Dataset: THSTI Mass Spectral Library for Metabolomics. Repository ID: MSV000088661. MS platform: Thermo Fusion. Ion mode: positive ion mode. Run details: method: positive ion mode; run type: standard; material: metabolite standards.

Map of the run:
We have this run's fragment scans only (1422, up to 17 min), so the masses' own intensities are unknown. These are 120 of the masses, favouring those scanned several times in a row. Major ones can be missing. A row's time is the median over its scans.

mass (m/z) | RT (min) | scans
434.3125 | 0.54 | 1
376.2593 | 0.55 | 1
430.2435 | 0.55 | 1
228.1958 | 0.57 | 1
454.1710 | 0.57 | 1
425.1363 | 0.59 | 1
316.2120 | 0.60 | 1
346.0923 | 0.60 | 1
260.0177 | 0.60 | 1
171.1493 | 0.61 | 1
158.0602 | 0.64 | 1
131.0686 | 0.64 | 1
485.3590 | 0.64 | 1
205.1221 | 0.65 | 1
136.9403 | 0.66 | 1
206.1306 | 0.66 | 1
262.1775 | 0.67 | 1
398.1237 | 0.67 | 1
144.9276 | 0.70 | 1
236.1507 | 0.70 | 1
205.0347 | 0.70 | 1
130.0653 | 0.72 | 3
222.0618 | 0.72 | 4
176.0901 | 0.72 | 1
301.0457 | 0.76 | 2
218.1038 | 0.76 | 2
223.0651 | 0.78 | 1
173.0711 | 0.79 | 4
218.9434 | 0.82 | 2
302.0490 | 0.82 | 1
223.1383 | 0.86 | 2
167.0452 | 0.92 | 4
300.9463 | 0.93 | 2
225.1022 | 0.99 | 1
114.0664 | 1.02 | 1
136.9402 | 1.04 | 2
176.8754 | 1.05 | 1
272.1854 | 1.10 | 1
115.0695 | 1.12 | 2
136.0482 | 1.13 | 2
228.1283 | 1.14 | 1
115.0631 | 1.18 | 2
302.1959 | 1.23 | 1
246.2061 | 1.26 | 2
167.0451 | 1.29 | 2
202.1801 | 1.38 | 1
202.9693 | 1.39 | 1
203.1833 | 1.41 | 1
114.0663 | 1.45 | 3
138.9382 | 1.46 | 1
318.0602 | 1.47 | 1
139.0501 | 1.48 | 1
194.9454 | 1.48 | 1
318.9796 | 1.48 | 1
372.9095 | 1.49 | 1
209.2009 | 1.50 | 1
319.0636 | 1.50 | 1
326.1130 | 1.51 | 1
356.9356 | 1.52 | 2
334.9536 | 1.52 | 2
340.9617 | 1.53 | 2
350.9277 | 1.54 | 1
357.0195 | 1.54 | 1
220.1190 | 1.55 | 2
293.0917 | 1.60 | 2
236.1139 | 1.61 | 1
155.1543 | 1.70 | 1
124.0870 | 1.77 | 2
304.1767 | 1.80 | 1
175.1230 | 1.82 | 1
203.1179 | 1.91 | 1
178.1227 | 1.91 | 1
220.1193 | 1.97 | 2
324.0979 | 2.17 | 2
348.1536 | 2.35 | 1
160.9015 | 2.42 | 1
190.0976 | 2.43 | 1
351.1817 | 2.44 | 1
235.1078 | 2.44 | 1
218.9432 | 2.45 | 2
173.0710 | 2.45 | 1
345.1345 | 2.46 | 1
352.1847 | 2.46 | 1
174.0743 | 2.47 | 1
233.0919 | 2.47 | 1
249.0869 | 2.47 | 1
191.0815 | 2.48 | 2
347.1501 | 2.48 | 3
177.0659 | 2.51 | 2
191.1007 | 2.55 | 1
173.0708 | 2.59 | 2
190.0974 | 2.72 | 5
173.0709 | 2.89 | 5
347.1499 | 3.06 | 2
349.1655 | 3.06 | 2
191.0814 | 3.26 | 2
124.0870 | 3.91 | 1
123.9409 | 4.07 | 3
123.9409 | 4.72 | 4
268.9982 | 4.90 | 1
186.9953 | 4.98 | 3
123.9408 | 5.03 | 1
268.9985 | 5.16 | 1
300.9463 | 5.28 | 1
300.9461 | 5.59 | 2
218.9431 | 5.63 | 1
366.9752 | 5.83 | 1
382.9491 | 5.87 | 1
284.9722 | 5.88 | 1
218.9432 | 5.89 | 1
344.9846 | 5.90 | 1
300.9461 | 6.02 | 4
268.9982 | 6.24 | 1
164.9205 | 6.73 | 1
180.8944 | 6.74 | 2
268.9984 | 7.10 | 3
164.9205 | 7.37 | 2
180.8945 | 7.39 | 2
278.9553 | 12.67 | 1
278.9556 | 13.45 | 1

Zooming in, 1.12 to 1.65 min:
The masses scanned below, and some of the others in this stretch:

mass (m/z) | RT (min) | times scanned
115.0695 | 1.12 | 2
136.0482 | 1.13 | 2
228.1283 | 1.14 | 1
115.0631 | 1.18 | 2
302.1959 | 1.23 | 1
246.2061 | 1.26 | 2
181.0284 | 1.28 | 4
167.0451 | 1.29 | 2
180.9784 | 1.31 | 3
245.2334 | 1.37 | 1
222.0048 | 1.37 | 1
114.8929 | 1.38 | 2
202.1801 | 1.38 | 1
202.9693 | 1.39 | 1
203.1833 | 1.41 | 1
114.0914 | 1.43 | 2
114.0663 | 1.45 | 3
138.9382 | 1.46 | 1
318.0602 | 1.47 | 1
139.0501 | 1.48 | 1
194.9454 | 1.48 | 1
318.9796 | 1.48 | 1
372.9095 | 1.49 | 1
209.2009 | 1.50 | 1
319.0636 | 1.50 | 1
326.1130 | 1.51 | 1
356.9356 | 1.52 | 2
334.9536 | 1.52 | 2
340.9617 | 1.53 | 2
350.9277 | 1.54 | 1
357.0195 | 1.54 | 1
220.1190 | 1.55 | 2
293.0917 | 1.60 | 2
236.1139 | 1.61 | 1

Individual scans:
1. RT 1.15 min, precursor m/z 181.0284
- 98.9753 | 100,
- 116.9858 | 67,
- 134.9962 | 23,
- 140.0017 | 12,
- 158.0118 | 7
Likely calcium adduct ion: CaC6H9N2O2+.

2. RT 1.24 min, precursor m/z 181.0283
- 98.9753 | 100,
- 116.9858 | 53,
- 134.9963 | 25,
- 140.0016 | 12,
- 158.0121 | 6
Likely calcium adduct ion: CaC6H9N2O2+.

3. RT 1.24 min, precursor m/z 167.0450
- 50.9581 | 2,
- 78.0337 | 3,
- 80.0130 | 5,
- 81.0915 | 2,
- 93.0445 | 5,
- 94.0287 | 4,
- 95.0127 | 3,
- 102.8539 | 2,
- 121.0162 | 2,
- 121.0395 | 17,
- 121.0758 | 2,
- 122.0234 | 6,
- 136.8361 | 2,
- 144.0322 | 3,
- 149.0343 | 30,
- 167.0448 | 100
Fragment formulas: 149.0343 C7H5N2O2+, 121.0395 C6H5N2O+. Ion C7H7N2O3+, likely [M+H]+ of C7H6N2O3; structure open.

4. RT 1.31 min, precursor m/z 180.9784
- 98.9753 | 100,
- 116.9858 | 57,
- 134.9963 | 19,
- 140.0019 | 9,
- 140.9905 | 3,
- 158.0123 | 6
Likely inorganic or metal-containing ion.

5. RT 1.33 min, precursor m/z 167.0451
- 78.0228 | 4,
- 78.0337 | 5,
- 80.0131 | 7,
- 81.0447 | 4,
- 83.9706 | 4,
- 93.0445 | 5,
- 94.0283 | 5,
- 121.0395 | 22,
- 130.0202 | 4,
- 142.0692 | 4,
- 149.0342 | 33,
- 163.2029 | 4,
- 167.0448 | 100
Peaks explained: 149.0342 C7H5N2O2+, 121.0395 C6H5N2O+, 80.0131 C4H2NO+. Ion C7H7N2O3+, likely [M+H]+ of C7H6N2O3; structure open.

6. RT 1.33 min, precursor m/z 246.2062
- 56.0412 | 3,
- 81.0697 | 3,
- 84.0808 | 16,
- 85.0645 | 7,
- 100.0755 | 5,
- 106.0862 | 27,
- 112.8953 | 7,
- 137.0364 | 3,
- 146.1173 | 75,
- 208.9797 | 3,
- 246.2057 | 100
Ion C13H28NO3+, likely [M+H]+ of C13H27NO3; structure open.
Ranked candidates for C13H27NO3 [M+H]+:
- CC1(C)CC(O)CC(C)(C)N1CCOCCO (in silico): 17%
- CC(C)(O)CON1C(C)(C)CC(O)CC1(C)C: 9%
- something else: 74%

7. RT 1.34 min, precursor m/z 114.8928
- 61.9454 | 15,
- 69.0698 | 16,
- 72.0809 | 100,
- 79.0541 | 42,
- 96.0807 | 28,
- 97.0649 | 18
Not annotated.

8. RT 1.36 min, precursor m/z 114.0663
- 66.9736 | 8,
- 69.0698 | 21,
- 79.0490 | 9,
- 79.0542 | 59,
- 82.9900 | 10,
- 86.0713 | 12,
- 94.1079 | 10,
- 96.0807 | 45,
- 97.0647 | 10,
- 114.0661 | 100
Losses from the precursor: CO to 86.0713. Tentative composition C4H8N3O+. This spectrum alone may not be enough to confirm it.

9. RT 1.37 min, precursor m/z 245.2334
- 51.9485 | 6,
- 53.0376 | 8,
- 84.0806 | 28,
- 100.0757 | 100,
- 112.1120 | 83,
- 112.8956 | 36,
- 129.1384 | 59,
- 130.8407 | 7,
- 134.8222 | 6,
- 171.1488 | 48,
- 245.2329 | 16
Assigned product ions: 129.1384 C7H17N2+, 112.1120 C7H14N+, 100.0757 C5H10NO+. Neutral formula C12H28N4O ([M+H]+); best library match N1-acetylspermine, SMILES CC(O)=NCCCNCCCCNCCCN.

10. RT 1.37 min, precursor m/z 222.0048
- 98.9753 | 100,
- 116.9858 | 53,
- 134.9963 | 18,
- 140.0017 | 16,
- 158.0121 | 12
Likely calcium adduct ion: CaC6H9NO4Na+.

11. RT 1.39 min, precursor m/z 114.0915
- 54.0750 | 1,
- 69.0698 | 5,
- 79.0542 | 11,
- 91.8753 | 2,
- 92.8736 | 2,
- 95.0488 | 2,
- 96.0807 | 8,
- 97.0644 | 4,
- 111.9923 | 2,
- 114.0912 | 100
Peaks explained: 97.0644 C6H9O+, 96.0807 C6H10N+, 79.0542 C6H7+, 69.0698 C5H9+. Composition C6H12NO+; not identified further.

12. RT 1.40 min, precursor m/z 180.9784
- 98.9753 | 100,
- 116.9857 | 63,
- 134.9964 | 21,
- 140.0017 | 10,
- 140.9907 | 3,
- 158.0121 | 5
Likely inorganic or metal-containing ion.

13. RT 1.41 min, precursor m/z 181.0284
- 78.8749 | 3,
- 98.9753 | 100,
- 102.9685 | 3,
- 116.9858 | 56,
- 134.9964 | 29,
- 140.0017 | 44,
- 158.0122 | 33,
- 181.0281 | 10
Likely calcium adduct ion: CaC6H9N2O2+.

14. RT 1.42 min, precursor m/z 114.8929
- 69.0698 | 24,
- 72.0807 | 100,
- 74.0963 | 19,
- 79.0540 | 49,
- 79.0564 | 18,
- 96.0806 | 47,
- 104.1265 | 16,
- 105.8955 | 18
No annotation.

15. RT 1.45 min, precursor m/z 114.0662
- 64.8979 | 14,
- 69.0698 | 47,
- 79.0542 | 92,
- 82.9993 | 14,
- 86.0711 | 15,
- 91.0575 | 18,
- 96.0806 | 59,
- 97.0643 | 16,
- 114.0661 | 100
Losses from the precursor: CO to 86.0711. Small ions: 97.0643 C6H9O+, 86.0711 C3H8N3+, 69.0698 C5H9+.

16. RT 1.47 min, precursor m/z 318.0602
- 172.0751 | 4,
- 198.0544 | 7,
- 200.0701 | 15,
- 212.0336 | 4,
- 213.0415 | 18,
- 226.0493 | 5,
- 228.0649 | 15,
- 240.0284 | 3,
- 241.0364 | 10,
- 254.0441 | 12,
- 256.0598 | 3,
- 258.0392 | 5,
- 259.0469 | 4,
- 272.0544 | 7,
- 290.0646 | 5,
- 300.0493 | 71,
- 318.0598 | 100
Losses from the precursor: H2O to 300.0493, CH2O2 to 272.0544, CH2O2 + H2O to 254.0441. Peaks explained: 300.0493 C15H10NO6+, 228.0649 C13H10NO3+, 200.0701 C12H10NO2+. Ion C15H12NO7+, likely [M+H]+ of C15H11NO7; structure open.

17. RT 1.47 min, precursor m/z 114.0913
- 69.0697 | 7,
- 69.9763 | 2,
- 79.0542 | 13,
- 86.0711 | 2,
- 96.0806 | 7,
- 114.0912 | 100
Composition C6H12NO+; not identified further.

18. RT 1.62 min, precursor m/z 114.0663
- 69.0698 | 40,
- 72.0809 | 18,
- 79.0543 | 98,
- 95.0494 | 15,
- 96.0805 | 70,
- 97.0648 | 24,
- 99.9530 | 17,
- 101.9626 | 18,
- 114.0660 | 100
Tentative composition C4H8N3O+.

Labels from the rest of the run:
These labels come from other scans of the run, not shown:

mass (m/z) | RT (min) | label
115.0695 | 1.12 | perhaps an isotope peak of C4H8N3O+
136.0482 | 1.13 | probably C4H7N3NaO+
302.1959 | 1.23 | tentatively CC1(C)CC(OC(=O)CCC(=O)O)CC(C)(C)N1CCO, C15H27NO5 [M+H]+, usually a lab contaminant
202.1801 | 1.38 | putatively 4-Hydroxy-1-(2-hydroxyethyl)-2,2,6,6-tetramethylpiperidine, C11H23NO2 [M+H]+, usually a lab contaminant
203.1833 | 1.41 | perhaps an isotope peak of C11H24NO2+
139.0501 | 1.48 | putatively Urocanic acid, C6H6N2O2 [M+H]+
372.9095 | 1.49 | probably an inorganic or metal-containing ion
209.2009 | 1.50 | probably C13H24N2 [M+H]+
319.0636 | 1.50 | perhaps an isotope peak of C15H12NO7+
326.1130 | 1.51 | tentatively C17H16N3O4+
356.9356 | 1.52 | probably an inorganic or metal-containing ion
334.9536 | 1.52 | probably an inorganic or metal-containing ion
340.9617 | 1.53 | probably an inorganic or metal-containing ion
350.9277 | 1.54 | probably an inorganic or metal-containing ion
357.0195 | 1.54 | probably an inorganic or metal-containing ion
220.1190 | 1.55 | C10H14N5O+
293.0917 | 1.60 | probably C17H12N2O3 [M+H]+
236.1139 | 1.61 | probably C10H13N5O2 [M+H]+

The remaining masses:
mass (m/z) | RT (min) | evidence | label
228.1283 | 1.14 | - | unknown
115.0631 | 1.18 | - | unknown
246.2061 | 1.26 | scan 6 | probably C13H27NO3 [M+H]+
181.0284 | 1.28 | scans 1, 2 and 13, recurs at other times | probably a calcium adduct ion (perhaps background, or a peak's tail)
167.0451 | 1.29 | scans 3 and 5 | probably C7H6N2O3 [M+H]+
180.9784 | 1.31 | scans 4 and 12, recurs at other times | probably an inorganic or metal-containing ion (perhaps background, or a peak's tail)
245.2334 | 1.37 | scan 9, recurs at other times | putatively N1-acetylspermine, C12H28N4O [M+H]+ (perhaps background, or a peak's tail)
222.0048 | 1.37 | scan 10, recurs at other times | probably a calcium adduct ion (perhaps background, or a peak's tail)
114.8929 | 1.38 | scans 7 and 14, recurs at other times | unknown (perhaps background, or a peak's tail)
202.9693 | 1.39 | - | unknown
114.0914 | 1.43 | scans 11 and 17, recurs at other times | C6H12NO+ (perhaps background, or a peak's tail)
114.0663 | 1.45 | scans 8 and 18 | tentatively C4H8N3O+
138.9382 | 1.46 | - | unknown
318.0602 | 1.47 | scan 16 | probably C15H11NO7 [M+H]+
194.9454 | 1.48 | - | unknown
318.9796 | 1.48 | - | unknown